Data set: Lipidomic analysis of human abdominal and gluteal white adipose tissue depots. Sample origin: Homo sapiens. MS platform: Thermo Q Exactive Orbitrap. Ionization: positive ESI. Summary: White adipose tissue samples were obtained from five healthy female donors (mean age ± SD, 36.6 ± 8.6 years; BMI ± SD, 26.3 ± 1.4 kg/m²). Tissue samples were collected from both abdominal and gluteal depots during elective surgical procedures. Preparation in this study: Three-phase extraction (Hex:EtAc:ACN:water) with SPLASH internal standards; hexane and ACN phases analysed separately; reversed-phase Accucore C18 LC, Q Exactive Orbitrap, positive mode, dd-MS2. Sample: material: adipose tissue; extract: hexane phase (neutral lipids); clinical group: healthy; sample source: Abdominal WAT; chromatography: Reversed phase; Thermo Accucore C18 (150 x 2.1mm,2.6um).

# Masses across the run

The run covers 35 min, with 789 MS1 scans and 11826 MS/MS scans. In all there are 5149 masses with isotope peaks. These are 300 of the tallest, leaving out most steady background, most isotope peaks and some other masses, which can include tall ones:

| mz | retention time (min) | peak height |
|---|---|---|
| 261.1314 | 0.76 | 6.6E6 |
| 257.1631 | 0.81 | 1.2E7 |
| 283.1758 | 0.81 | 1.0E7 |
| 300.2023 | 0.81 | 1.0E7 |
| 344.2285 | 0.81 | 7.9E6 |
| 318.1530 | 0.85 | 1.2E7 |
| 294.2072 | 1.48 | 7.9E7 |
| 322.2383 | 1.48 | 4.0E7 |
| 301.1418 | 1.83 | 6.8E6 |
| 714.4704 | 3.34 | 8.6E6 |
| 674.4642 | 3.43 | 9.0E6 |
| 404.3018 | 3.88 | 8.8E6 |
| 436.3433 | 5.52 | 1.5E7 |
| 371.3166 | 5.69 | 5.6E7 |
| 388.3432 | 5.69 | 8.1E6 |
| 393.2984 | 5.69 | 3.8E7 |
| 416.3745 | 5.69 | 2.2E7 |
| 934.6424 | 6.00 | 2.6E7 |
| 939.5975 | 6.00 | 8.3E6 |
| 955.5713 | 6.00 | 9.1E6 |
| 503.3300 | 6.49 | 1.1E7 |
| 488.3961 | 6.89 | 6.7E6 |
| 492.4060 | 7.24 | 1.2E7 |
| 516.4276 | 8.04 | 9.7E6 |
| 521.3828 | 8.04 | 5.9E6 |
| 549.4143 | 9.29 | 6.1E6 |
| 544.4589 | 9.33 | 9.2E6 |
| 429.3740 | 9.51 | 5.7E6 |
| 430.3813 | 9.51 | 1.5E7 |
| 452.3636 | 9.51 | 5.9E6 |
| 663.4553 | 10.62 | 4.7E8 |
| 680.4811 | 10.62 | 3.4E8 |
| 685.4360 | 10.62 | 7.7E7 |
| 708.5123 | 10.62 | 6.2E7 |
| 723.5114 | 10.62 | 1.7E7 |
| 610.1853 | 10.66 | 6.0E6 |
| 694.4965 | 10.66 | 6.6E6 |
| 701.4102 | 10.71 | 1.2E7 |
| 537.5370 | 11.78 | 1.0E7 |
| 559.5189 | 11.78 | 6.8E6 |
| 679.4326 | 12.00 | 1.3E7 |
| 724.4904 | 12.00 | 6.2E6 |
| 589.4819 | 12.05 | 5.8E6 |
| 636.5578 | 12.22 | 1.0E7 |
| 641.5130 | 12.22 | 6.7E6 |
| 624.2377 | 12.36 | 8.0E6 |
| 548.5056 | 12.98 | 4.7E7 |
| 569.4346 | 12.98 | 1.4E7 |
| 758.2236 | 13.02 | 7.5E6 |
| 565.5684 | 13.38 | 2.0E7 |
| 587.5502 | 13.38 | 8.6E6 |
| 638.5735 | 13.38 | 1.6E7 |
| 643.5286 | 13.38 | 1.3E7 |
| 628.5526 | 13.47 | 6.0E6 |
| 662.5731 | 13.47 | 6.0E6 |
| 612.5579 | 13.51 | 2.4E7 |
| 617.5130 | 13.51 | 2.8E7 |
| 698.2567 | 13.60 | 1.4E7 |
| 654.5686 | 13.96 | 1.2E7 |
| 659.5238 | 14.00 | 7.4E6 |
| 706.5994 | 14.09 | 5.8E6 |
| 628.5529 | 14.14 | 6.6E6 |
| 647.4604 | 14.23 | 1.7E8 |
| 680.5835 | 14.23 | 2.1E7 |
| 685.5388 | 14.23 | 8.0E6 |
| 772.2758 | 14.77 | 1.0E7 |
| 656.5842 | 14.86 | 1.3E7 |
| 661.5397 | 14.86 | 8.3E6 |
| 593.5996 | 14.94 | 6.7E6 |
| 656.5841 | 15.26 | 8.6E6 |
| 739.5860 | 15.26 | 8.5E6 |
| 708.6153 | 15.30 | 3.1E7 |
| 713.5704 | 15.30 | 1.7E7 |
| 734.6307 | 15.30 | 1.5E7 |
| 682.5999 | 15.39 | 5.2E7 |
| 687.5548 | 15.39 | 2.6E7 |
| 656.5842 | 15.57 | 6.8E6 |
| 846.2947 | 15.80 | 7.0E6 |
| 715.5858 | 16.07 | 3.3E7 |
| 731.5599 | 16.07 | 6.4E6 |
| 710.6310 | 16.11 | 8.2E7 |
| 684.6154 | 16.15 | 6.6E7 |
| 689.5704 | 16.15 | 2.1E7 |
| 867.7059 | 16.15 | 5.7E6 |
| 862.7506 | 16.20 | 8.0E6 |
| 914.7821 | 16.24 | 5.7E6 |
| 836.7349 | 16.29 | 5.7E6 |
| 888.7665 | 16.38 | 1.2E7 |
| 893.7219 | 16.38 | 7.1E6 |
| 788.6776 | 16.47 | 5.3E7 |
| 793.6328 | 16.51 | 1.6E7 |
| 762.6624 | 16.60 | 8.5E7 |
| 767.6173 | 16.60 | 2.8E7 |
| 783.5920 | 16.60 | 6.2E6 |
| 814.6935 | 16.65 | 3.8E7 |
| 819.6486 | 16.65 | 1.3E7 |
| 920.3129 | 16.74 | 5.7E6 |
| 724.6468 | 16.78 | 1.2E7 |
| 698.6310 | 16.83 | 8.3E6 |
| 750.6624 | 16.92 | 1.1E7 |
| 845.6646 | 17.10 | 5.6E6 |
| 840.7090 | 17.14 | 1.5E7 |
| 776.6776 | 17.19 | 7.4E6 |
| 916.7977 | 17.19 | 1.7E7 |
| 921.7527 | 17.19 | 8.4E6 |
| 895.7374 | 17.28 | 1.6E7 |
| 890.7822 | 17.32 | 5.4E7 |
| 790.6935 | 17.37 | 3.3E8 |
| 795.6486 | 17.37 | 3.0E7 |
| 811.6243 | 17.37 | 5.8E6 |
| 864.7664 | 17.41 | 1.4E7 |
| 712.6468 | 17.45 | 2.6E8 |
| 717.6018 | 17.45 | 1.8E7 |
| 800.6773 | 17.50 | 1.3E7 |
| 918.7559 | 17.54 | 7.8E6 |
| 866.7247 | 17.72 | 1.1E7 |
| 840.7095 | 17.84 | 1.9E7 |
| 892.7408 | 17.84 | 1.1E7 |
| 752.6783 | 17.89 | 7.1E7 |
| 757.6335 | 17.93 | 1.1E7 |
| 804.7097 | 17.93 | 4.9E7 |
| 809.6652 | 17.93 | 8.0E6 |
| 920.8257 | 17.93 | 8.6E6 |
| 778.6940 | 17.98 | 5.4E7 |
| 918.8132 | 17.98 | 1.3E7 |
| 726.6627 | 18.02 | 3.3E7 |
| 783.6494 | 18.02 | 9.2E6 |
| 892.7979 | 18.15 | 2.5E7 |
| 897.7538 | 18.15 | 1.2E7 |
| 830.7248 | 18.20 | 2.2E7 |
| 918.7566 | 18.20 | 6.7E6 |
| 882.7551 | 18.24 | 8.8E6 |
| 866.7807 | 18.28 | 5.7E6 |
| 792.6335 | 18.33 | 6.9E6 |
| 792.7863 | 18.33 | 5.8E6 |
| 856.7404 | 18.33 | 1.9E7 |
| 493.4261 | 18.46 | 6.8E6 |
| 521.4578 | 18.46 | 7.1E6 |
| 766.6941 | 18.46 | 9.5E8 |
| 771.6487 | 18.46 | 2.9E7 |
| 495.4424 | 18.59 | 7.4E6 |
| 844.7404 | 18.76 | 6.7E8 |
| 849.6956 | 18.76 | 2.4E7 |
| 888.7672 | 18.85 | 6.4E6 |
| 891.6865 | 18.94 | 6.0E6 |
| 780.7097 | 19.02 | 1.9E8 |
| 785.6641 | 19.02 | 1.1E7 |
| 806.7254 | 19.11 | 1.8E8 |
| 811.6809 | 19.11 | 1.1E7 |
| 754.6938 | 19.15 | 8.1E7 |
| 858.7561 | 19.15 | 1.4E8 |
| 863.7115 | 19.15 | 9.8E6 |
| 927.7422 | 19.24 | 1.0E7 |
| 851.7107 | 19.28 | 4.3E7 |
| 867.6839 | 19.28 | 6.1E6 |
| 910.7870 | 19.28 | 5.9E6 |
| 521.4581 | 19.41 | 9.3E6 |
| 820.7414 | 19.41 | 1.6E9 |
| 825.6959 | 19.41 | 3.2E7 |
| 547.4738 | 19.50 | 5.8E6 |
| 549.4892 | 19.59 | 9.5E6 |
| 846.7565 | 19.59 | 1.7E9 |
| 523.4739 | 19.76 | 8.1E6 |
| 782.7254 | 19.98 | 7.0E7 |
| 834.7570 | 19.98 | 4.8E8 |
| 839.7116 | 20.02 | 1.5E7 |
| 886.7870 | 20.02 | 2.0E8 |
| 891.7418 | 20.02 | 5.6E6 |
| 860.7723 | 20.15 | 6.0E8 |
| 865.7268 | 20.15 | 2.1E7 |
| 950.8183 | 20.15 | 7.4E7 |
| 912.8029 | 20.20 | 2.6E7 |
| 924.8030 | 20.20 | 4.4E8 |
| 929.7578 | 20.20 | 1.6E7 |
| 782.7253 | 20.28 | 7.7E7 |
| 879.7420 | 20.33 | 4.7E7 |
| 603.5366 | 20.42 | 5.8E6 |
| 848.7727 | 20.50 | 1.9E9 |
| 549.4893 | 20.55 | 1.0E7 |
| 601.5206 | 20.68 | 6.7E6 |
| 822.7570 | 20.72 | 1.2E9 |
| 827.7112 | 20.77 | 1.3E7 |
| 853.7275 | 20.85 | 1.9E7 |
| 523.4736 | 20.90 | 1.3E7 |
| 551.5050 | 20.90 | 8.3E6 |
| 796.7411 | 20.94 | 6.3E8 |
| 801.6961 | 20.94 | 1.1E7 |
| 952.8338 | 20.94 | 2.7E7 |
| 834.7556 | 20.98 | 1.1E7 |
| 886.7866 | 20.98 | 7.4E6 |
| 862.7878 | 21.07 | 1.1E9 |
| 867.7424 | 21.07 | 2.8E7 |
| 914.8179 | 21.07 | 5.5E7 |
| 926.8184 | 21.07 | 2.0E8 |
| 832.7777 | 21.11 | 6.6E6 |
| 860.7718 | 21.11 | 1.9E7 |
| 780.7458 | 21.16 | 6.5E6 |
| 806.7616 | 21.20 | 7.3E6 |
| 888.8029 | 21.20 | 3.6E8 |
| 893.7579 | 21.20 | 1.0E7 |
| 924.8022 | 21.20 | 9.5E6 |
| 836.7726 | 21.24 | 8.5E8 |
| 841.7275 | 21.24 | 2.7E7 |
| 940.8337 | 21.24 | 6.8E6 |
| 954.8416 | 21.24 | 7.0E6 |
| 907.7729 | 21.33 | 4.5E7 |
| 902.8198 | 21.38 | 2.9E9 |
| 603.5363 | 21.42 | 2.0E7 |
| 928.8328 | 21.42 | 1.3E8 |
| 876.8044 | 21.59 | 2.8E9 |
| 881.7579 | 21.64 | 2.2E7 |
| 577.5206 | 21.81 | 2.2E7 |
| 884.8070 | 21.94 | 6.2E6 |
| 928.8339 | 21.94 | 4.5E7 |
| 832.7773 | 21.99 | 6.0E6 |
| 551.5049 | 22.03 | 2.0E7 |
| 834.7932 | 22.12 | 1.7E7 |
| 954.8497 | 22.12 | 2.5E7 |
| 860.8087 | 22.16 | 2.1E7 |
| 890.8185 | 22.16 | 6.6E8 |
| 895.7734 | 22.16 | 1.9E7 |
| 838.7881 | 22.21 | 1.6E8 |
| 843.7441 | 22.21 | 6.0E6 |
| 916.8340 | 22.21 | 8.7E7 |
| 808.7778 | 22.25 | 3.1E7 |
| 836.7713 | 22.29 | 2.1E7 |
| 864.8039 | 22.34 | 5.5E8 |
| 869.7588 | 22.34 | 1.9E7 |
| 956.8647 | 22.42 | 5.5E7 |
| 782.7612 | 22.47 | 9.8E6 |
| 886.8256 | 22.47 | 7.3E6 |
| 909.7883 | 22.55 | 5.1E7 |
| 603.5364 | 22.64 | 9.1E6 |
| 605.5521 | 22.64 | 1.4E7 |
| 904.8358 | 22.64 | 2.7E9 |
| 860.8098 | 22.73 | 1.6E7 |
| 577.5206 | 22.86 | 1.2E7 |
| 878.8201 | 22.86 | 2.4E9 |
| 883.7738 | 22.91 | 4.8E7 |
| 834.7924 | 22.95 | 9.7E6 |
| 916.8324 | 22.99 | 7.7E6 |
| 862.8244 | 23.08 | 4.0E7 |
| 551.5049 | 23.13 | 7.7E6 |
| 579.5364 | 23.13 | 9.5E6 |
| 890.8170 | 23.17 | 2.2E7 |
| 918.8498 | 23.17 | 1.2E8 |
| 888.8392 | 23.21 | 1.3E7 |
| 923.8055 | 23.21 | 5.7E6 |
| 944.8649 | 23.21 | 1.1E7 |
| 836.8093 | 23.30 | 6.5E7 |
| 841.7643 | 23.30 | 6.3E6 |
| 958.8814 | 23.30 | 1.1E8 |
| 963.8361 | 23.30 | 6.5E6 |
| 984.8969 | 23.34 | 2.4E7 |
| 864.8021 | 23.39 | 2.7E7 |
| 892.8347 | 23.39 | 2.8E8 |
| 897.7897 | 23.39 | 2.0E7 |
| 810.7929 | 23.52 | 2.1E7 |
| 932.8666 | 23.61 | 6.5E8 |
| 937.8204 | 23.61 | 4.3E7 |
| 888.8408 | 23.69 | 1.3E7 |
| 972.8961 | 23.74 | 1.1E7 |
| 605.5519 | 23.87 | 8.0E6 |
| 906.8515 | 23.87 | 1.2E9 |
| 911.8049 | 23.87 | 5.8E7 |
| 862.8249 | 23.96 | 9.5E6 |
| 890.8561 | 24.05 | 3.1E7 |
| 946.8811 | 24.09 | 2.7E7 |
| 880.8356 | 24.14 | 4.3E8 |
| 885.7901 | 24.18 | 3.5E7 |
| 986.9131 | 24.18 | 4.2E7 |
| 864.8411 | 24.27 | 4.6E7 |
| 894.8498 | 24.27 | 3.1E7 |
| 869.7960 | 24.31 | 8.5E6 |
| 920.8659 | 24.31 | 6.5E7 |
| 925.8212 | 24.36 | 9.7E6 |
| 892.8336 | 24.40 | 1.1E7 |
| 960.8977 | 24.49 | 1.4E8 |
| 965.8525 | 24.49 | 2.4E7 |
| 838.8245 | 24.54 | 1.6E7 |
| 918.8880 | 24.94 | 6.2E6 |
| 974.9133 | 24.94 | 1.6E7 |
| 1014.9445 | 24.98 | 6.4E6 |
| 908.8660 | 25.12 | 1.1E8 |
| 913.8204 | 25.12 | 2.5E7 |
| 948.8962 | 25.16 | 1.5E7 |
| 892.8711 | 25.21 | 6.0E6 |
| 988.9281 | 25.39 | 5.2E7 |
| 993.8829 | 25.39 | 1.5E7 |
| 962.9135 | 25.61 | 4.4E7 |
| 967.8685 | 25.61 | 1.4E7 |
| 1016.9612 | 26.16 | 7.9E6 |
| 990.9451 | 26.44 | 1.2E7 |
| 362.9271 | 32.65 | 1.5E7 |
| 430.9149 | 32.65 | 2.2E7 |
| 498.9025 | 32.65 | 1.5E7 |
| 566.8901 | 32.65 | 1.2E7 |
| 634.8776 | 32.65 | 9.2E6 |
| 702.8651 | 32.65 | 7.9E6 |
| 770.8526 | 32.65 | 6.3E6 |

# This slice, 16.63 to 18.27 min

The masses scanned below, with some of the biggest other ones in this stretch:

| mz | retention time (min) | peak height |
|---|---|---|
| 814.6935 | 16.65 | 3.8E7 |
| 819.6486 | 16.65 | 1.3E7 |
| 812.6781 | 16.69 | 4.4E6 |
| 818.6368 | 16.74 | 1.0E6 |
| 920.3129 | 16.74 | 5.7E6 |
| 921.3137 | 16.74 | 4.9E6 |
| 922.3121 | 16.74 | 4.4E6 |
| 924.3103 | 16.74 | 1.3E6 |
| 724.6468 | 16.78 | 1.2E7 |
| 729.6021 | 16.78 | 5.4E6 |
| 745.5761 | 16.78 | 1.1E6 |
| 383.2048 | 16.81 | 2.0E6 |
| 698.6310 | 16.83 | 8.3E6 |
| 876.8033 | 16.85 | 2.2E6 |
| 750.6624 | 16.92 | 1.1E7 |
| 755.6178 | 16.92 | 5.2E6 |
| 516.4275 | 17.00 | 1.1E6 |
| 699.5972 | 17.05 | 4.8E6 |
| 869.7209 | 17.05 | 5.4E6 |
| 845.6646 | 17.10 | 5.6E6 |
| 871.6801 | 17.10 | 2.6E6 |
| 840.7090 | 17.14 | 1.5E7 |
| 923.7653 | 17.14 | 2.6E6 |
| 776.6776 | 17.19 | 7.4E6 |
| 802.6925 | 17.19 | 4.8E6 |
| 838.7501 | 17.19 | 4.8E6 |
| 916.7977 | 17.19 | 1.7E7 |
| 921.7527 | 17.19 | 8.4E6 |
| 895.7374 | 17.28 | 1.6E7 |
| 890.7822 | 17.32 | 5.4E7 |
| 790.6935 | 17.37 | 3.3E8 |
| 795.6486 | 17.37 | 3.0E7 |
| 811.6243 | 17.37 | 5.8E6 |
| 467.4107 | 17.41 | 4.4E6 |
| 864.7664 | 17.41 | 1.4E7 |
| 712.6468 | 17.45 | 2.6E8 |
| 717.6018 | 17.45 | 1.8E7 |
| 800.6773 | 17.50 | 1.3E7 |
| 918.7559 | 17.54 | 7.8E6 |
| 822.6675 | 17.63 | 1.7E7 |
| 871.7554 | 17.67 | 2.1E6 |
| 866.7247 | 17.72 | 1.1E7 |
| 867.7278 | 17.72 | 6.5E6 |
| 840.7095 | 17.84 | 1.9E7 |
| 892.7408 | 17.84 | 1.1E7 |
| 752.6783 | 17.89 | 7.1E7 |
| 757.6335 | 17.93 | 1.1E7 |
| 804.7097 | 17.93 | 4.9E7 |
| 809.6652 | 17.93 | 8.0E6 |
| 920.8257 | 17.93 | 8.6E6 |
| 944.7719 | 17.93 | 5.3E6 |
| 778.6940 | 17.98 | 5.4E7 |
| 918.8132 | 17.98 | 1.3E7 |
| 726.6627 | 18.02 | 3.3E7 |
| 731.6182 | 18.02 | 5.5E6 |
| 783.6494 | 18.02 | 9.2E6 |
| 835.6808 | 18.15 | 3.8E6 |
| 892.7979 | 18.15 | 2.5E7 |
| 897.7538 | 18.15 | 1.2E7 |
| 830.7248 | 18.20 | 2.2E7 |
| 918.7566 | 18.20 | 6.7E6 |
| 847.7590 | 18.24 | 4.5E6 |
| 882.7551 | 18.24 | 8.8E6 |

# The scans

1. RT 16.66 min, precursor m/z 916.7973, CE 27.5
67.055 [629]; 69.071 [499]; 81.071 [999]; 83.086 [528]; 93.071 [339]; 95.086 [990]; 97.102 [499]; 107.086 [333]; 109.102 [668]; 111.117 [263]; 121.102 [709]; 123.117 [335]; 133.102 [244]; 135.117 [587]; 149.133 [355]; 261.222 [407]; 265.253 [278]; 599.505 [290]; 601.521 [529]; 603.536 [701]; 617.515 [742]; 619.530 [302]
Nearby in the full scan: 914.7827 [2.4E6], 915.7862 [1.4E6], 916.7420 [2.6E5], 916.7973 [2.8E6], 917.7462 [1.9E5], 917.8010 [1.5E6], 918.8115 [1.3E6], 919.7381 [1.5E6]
Ion formula probably C57H106NO7+.
Peaks: 67.055: C5H7+; 69.071: C5H9+; 81.071: C6H9+; 83.086: C6H11+; 93.071: C7H9+; 95.086: C7H11+; 97.102: C7H13+; 107.086: C8H11+; 109.102: C8H13+; 111.117: C8H15+; 133.102: C10H13+; 261.222: C18H29O+; 265.253: C18H33O+; 599.505: C39H67O4+; 601.521: C39H69O4+

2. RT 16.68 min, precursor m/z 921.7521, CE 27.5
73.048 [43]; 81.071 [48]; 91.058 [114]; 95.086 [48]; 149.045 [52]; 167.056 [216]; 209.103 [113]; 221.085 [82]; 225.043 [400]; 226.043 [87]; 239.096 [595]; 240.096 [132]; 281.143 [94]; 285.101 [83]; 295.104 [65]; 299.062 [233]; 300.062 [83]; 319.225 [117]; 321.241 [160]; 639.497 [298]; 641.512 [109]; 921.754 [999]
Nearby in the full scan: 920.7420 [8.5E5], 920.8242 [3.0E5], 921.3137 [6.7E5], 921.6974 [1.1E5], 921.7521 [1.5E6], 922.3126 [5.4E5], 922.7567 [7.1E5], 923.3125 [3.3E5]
Likely siloxane background ion.

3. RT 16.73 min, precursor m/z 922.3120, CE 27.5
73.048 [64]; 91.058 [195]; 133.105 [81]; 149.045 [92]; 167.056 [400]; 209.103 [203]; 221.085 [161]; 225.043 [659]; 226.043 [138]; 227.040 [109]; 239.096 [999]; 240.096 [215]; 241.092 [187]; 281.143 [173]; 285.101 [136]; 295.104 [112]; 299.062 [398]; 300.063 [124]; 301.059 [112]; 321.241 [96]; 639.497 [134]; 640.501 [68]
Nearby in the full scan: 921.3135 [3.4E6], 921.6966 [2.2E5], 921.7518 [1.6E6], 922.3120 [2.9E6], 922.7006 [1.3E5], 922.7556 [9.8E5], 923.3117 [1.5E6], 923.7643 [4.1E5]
Likely siloxane background ion.

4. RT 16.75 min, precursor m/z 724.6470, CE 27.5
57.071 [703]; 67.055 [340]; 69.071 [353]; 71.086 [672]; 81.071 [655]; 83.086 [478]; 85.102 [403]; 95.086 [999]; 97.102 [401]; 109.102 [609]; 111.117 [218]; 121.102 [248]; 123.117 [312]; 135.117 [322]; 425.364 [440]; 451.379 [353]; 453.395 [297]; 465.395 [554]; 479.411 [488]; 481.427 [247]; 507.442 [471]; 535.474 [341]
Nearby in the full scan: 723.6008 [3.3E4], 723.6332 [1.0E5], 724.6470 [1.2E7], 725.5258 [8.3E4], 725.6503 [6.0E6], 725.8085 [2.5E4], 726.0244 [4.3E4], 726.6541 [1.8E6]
Lipid: TG 41:1 (C44H82O6, [M+NH4]+).
Peaks: 57.071: C4H9+; 67.055: C5H7+; 69.071: C5H9+; 71.086: C5H11+; 81.071: C6H9+; 83.086: C6H11+; 85.102: C6H13+; 95.086: C7H11+; 97.102: C7H13+; 109.102: C8H13+; 111.117: C8H15+; 425.364: C26H49O4+; 451.379: C28H51O4+; 453.395: C28H53O4+; 465.395: C29H53O4+; 479.411: C30H55O4+; 481.427: C30H57O4+; 507.442: C32H59O4+; 535.474: C34H63O4+

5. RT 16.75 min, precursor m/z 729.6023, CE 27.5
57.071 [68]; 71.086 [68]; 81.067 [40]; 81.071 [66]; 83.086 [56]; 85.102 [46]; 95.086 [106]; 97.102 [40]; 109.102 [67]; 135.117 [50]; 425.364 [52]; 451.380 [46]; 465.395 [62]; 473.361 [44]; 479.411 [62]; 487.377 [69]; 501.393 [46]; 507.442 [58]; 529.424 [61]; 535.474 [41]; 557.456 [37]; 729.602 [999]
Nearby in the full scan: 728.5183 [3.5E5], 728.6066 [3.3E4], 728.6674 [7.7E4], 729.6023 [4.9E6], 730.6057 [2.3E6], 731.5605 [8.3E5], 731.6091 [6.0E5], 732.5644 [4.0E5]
Appears at about the same time as scan 4, and together they fit one molecule, C44H82O6, as [M+NH4]+ there and [M+Na]+ here. So this ion is probably C44H82NaO6+.
Peaks: 57.071: C4H9+; 71.086: C5H11+; 81.071: C6H9+; 83.086: C6H11+; 85.102: C6H13+; 95.086: C7H11+; 97.102: C7H13+; 109.102: C8H13+; 473.361: C28H50NaO4+; 487.377: C29H52NaO4+; 501.393: C30H54NaO4+; 529.424: C32H58NaO4+; 557.456: C34H62NaO4+; 729.602: precursor

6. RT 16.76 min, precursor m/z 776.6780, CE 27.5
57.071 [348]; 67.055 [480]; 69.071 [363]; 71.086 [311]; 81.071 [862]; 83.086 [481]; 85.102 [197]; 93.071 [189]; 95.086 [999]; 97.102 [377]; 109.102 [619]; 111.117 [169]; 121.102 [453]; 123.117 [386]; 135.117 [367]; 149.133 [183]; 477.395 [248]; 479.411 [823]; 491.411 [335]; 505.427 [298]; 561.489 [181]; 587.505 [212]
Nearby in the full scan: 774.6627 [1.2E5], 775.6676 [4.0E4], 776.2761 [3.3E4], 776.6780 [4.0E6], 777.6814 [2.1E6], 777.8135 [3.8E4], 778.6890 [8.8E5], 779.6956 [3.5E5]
Level 3: TG 45:3 | C48H86O6 | [M+NH4]+. Sum composition; the individual chains are not resolved.
Peaks: 57.071: C4H9+; 67.055: C5H7+; 69.071: C5H9+; 71.086: C5H11+; 81.071: C6H9+; 83.086: C6H11+; 85.102: C6H13+; 93.071: C7H9+; 95.086: C7H11+; 97.102: C7H13+; 109.102: C8H13+; 111.117: C8H15+; 477.395: C30H53O4+; 479.411: C30H55O4+; 491.411: C31H55O4+; 505.427: C32H57O4+; 561.489: C36H65O4+; 587.505: C38H67O4+

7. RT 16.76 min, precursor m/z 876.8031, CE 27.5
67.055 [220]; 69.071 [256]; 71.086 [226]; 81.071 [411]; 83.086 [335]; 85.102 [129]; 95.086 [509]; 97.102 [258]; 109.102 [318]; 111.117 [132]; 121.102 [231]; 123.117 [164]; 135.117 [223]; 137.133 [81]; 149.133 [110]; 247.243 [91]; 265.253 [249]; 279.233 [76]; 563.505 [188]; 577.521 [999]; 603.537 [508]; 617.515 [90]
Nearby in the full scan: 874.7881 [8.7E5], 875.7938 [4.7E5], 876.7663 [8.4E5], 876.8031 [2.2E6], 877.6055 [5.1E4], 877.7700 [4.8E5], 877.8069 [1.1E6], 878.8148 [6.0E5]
Lipid: TG 52:2 (C55H102O6, [M+NH4]+).
Peaks: 67.055: C5H7+; 69.071: C5H9+; 71.086: C5H11+; 81.071: C6H9+; 83.086: C6H11+; 85.102: C6H13+; 95.086: C7H11+; 97.102: C7H13+; 109.102: C8H13+; 111.117: C8H15+; 247.243: C18H31+; 265.253: C18H33O+; 279.233: C18H31O2+; 563.505: C36H67O4+; 577.521: C37H69O4+; 603.537: C39H71O4+

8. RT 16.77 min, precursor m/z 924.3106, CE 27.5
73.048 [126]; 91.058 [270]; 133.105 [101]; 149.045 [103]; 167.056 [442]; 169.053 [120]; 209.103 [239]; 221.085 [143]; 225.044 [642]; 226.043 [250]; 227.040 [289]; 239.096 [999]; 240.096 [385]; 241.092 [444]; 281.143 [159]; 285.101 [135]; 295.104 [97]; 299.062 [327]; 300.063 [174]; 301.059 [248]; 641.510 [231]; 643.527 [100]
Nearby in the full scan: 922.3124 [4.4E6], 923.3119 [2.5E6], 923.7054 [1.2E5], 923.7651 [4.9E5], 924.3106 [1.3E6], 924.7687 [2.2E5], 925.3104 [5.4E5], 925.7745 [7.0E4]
Fragments with one fitting formula: 149.045 C5H9O5+.

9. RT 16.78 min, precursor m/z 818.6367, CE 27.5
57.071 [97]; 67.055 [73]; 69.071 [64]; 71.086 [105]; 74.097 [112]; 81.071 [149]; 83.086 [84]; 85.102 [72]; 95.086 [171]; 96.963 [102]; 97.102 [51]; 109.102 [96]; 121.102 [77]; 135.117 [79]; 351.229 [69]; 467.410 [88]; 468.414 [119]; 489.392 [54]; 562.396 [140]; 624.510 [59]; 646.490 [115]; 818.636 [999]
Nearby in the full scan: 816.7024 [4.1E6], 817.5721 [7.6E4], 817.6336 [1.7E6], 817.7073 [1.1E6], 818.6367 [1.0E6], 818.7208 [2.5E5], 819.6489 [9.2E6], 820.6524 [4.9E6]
Ion formula probably C51H86NaO6+.

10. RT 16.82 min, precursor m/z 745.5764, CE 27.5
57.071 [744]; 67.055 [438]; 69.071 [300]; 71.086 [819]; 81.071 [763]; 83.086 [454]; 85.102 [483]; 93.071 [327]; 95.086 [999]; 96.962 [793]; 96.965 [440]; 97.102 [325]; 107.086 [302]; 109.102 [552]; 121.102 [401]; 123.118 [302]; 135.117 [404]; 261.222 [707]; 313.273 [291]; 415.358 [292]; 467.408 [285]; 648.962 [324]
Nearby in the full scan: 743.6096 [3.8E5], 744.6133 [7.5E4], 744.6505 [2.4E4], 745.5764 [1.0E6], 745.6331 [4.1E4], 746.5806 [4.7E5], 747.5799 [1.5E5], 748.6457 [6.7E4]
Comes out with scan 4, and together they fit one molecule, C44H82O6, as [M+NH4]+ there and [M+K]+ here. That would make the ion C44H82KO6+.
Peaks: 57.071: C4H9+; 67.055: C5H7+; 69.071: C5H9+; 71.086: C5H11+; 81.071: C6H9+; 83.086: C6H11+; 85.102: C6H13+; 93.071: C7H9+; 95.086: C7H11+; 97.102: C7H13+; 107.086: C8H11+; 109.102: C8H13+; 261.222: C18H29O+; 415.358: C28H47O2+

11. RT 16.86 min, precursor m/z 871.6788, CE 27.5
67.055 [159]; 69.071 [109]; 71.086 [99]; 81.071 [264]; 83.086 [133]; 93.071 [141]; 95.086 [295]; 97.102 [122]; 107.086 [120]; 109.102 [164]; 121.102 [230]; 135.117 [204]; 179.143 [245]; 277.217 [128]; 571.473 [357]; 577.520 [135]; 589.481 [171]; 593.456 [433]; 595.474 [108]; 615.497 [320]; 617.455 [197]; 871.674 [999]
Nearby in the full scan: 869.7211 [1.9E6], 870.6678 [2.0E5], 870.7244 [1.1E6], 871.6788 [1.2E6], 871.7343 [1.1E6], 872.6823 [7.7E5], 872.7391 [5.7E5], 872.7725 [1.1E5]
Fragments with one fitting formula: 109.102 C8H13+, 107.086 C8H11+, 97.102 C7H13+, 95.086 C7H11+, 93.071 C7H9+, 83.086 C6H11+, 81.071 C6H9+, 71.086 C5H11+, 69.071 C5H9+, 67.055 C5H7+.

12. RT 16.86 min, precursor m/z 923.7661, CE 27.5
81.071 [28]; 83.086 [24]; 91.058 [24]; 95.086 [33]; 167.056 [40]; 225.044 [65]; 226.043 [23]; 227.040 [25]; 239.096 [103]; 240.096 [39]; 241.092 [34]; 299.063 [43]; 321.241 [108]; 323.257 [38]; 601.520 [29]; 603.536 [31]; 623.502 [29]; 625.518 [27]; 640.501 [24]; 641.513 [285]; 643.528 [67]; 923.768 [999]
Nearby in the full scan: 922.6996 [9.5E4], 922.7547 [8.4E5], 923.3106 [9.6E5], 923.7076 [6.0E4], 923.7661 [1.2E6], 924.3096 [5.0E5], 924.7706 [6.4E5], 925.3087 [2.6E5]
Ion formula probably C57H104NaO7+.

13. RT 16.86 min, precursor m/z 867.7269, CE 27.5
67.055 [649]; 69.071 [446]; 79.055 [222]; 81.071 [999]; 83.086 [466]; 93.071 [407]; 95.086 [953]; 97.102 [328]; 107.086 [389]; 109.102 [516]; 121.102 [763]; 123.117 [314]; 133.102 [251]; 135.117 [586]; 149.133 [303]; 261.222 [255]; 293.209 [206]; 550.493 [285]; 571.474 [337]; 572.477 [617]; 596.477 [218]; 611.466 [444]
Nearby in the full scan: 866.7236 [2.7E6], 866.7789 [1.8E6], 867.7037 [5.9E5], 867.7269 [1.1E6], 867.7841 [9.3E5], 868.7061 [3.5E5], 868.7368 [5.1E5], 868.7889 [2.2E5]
Ion formula probably C55H96NO6+. The spectrum may be mixed.

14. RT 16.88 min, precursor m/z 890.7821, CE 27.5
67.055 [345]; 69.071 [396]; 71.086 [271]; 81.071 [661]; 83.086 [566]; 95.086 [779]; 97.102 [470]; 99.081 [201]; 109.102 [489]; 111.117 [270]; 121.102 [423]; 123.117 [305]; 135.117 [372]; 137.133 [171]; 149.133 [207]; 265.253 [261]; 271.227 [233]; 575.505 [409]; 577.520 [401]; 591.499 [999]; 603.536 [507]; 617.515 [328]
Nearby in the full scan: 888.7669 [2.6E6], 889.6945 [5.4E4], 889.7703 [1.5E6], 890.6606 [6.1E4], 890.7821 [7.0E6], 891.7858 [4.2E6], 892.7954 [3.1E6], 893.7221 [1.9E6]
Ion formula C55H104NO7+; adduct and structure open. Likely class: Glycerolipids.
Peaks: 67.055: C5H7+; 69.071: C5H9+; 71.086: C5H11+; 81.071: C6H9+; 83.086: C6H11+; 95.086: C7H11+; 97.102: C7H13+; 99.081: C6H11O+; 109.102: C8H13+; 111.117: C8H15+; 575.505: C37H67O4+

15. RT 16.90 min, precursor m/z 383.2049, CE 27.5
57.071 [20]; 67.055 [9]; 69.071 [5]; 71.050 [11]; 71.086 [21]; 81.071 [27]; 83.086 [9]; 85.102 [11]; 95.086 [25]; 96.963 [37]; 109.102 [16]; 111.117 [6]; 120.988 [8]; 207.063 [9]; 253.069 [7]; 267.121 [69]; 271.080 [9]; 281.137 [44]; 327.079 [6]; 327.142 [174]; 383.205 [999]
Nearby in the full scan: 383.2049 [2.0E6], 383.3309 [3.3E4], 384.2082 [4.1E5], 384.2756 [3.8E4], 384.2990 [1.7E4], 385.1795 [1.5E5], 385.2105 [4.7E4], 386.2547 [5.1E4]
Ion formula C18H32NaO7+; adduct and structure open.

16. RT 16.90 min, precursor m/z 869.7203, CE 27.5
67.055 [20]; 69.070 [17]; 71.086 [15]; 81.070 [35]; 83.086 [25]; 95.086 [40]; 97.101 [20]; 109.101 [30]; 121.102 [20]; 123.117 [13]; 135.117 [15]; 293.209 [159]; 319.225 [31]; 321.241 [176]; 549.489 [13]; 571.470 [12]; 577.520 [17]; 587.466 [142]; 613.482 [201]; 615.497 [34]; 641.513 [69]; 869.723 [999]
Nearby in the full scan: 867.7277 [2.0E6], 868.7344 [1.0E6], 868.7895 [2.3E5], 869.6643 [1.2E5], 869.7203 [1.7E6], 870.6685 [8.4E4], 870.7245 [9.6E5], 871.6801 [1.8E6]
Ion formula C53H98NaO7+; adduct and structure open.

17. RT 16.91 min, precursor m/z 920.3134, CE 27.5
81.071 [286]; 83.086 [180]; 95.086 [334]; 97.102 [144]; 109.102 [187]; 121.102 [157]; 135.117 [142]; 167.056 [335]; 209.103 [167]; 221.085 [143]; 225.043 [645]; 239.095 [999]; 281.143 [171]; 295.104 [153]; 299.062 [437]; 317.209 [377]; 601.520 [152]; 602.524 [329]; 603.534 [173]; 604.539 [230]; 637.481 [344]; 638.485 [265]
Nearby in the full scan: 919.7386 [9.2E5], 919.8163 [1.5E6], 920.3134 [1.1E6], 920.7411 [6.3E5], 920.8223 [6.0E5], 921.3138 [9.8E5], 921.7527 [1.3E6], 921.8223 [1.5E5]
Likely siloxane background ion. A better scan would help confirm this. The spectrum may be mixed.

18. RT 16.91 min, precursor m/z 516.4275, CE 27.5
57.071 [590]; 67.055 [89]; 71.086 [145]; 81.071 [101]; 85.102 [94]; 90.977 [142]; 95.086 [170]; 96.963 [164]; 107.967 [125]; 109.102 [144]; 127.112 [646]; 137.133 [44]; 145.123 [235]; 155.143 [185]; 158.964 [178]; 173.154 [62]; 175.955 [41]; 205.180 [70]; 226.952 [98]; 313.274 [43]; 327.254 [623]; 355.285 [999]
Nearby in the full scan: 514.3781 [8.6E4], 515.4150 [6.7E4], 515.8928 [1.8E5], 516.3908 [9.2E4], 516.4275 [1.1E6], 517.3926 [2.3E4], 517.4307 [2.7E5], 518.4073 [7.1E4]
Ion formula C29H58NO6+; adduct and structure open.

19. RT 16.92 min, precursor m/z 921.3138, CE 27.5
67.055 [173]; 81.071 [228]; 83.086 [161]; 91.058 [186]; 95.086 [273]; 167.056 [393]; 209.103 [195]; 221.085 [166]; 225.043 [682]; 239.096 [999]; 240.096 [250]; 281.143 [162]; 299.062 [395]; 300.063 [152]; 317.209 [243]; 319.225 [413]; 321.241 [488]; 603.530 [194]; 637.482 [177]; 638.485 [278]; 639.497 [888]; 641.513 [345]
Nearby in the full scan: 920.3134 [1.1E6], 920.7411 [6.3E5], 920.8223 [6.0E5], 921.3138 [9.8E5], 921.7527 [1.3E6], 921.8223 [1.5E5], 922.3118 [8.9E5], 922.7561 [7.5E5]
Likely siloxane background ion. A better scan would help confirm this. The spectrum may be mixed.

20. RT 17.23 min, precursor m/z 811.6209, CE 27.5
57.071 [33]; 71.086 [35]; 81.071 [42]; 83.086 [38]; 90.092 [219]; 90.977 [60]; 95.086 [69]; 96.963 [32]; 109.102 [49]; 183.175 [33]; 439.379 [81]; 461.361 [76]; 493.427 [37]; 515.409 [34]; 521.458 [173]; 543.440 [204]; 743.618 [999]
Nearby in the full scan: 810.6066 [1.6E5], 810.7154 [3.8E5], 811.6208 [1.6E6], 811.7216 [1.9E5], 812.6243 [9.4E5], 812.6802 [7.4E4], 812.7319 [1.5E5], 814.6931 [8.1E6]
Ion formula C49H88KO6+; adduct and structure open. This ion alone may not settle the call.

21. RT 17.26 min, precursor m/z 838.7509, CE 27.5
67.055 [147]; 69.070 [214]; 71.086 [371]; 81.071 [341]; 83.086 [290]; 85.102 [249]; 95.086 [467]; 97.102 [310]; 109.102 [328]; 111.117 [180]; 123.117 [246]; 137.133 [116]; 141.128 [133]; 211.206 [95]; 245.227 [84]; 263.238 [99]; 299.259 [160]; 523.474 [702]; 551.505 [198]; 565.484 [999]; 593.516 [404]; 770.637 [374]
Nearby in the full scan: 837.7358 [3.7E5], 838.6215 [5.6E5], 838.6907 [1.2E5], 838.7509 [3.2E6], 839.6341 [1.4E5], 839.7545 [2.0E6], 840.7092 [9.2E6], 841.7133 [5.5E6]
Ion formula probably C51H100NO7+.
Peaks: 67.055: C5H7+; 69.070: C5H9+; 71.086: C5H11+; 81.071: C6H9+; 83.086: C6H11+; 85.102: C6H13+; 95.086: C7H11+; 97.102: C7H13+; 109.102: C8H13+; 111.117: C8H15+; 141.128: C9H17O+; 211.206: C14H27O+; 245.227: C18H29+; 263.238: C18H31O+; 299.259: C18H35O3+; 523.474: C33H63O4+; 551.505: C35H67O4+; 565.484: C35H65O5+; 593.516: C37H69O5+

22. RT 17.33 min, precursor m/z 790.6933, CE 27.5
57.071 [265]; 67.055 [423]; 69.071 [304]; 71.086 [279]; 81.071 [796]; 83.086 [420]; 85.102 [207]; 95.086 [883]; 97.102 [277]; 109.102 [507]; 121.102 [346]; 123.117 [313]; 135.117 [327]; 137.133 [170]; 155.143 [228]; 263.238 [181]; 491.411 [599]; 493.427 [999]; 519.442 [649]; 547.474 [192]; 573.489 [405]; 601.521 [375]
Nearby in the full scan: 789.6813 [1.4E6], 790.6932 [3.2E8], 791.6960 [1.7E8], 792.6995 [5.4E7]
Appears at about the same time as scan 20, and the two masses fit one molecule, C49H88O6, as [M+K]+ there and [M+NH4]+ here. [M+NH4]+ of TG 46:3, C49H88O6 (rule-based lipid annotation).
Peaks: 57.071: C4H9+; 67.055: C5H7+; 69.071: C5H9+; 71.086: C5H11+; 81.071: C6H9+; 83.086: C6H11+; 85.102: C6H13+; 95.086: C7H11+; 97.102: C7H13+; 109.102: C8H13+; 155.143: C10H19O+; 263.238: C18H31O+; 491.411: C31H55O4+; 493.427: C31H57O4+; 519.442: C33H59O4+; 547.474: C35H63O4+; 573.489: C37H65O4+; 601.521: C39H69O4+

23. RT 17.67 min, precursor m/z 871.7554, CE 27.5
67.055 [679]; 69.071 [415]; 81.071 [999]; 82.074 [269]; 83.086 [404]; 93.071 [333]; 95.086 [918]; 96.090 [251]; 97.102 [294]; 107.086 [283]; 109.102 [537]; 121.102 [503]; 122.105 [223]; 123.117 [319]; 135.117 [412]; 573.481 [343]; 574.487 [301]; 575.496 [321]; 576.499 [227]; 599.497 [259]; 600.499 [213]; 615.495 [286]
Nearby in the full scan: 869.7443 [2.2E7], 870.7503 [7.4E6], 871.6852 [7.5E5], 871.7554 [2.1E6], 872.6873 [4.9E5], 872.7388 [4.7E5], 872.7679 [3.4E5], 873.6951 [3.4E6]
Ion formula probably C54H99N2O6+. This ion alone may not settle the call.
Peaks: 67.055: C5H7+; 69.071: C5H9+; 81.071: C6H9+; 83.086: C6H11+; 93.071: C7H9+; 95.086: C7H11+; 97.102: C7H13+; 107.086: C8H11+; 109.102: C8H13+; 574.487: C36H64NO4+

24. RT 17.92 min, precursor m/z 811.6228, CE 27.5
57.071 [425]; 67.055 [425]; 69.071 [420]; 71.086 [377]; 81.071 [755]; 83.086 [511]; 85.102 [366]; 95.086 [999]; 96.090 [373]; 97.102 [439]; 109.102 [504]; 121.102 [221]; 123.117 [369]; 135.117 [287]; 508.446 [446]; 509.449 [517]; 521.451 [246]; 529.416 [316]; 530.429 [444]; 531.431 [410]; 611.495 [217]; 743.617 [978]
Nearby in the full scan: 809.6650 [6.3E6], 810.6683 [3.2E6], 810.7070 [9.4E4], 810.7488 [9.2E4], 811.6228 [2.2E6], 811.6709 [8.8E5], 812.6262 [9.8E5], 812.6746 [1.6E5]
This mass peaks at the same time as that of scan 22, and the two masses fit one molecule, C49H88O6, as [M+NH4]+ there and [M+K]+ here. So this ion is probably C49H88KO6+.
Peaks: 57.071: C4H9+; 67.055: C5H7+; 69.071: C5H9+; 71.086: C5H11+; 81.071: C6H9+; 83.086: C6H11+; 85.102: C6H13+; 95.086: C7H11+; 97.102: C7H13+; 109.102: C8H13+; 521.451: C35H62K+; 530.429: C36H59K+•

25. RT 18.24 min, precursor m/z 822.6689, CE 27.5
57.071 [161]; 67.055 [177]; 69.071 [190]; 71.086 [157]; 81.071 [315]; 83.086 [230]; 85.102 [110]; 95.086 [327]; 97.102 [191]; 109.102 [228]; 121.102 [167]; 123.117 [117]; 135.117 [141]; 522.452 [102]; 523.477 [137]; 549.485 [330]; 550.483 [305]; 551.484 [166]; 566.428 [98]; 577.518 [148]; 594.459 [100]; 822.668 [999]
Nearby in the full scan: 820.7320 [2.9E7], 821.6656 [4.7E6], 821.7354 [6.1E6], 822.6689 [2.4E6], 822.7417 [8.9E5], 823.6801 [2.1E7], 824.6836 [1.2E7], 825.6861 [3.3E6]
Fragments with one fitting formula: 109.102 C8H13+, 97.102 C7H13+, 95.086 C7H11+, 85.102 C6H13+, 83.086 C6H11+, 81.071 C6H9+, 71.086 C5H11+, 69.071 C5H9+, 67.055 C5H7+.

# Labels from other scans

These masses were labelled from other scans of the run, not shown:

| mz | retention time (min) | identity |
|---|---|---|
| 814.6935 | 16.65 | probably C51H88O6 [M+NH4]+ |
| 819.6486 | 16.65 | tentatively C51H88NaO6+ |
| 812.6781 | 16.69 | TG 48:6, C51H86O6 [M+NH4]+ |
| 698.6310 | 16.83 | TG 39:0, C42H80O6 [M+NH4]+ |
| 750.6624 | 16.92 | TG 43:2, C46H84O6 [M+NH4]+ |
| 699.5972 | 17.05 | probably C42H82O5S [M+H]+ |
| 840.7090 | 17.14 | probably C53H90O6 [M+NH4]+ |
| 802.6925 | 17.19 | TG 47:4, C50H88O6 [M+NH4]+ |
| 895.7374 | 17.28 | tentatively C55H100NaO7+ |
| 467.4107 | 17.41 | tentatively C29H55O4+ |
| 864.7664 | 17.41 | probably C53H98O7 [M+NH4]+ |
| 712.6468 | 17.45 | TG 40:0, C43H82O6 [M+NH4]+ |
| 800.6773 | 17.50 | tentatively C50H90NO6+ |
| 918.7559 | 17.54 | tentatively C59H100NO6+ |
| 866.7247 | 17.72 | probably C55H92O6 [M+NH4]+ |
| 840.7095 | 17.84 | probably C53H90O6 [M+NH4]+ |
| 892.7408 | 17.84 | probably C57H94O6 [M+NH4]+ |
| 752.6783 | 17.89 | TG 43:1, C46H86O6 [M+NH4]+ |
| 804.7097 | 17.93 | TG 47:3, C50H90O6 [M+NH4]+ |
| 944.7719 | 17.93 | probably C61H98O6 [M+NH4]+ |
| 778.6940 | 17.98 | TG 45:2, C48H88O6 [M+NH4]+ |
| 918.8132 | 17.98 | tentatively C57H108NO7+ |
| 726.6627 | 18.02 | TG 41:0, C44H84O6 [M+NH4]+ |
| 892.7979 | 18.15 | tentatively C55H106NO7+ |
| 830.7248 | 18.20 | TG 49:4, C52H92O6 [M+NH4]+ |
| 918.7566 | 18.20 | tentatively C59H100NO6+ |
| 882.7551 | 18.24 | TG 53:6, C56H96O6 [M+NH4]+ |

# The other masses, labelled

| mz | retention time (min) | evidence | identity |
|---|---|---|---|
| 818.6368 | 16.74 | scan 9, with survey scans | probably an isotope peak of 817.6337 |
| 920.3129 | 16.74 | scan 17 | probably a siloxane background ion |
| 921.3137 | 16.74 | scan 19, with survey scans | probably an isotope peak of 920.3129 |
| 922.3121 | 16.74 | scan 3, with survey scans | probably an isotope peak of 920.3129 |
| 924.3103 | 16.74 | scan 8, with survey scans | probably an isotope peak of 923.3118 |
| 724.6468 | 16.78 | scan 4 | TG 41:1, C44H82O6 [M+NH4]+ |
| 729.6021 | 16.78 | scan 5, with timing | probably [M+Na]+ of the molecule that gives 724.6468 (TG 41:1) |
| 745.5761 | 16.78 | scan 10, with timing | probably [M+K]+ of the molecule that gives 724.6468 (TG 41:1) |
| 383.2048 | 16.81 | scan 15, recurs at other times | probably C18H32NaO7+ (perhaps background, or a peak's tail) |
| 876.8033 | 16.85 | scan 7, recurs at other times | TG 52:2, C55H102O6 [M+NH4]+ (perhaps background, or a peak's tail) |
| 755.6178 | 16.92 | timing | probably [M+Na]+ of the molecule that gives 750.6624 (TG 43:2) |
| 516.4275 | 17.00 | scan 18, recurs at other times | probably C29H58NO6+ (perhaps background, or a peak's tail) |
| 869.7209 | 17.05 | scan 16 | probably C53H98NaO7+ |
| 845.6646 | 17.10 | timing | probably [M+Na]+ of the molecule that gives 840.7090 (C53H90O6) |
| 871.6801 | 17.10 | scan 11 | unknown |
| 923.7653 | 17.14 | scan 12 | tentatively C57H104NaO7+ |
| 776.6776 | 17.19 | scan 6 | TG 45:3, C48H86O6 [M+NH4]+ |
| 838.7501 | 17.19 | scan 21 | tentatively C51H100NO7+ |
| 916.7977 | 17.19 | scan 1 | tentatively C57H106NO7+ |
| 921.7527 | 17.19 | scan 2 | probably a siloxane background ion |
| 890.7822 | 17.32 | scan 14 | C55H104NO7+ |
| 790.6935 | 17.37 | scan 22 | TG 46:3, C49H88O6 [M+NH4]+ |
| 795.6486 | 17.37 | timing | probably [M+Na]+ of the molecule that gives 790.6935 (TG 46:3) |
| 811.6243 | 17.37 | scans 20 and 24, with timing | probably [M+K]+ of the molecule that gives 790.6935 (TG 46:3) |
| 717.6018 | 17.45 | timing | probably [M+Na]+ of the molecule that gives 712.6468 (TG 40:0) |
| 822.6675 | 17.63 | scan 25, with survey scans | probably an isotope peak of 821.6639 |
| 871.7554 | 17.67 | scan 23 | tentatively C54H99N2O6+ |
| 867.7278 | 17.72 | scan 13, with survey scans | probably an isotope peak of 866.7247 |
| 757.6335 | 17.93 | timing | probably [M+Na]+ of the molecule that gives 752.6783 (TG 43:1) |
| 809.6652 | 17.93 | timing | probably [M+Na]+ of the molecule that gives 804.7097 (TG 47:3) |
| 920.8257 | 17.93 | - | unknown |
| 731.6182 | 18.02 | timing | probably [M+Na]+ of the molecule that gives 726.6627 (TG 41:0) |
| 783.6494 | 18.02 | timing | probably [M+Na]+ of the molecule that gives 778.6940 (TG 45:2) |
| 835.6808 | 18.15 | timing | probably [M+Na]+ of the molecule that gives 830.7248 (TG 49:4) |
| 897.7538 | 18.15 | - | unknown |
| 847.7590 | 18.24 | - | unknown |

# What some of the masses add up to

- At 16.78 min, 3 masses probably come from one molecule, TG 41:1 (C44H82O6): 724.6468 [M+NH4]+, 729.6021 [M+Na]+ and 745.5761 [M+K]+.
- At 16.92 min, 2 masses probably come from one molecule, TG 43:2 (C46H84O6): 750.6624 [M+NH4]+ and 755.6178 [M+Na]+.
- At 17.14 min, 2 masses probably come from one molecule, C53H90O6: 840.7090 [M+NH4]+ and 845.6646 [M+Na]+.
- At 17.37 min, 3 masses probably come from one molecule, TG 46:3 (C49H88O6): 790.6935 [M+NH4]+, 795.6486 [M+Na]+ and 811.6243 [M+K]+.
- At 17.45 min, 2 masses probably come from one molecule, TG 40:0 (C43H82O6): 712.6468 [M+NH4]+ and 717.6018 [M+Na]+.
- At 17.89 min, 2 masses probably come from one molecule, TG 43:1 (C46H86O6): 752.6783 [M+NH4]+ and 757.6335 [M+Na]+.
- At 17.93 min, 2 masses probably come from one molecule, TG 47:3 (C50H90O6): 804.7097 [M+NH4]+ and 809.6652 [M+Na]+.
- At 17.98 min, 2 masses probably come from one molecule, TG 45:2 (C48H88O6): 778.6940 [M+NH4]+ and 783.6494 [M+Na]+.
- At 18.02 min, 2 masses probably come from one molecule, TG 41:0 (C44H84O6): 726.6627 [M+NH4]+ and 731.6182 [M+Na]+.
- At 18.20 min, 2 masses probably come from one molecule, TG 49:4 (C52H92O6): 830.7248 [M+NH4]+ and 835.6808 [M+Na]+.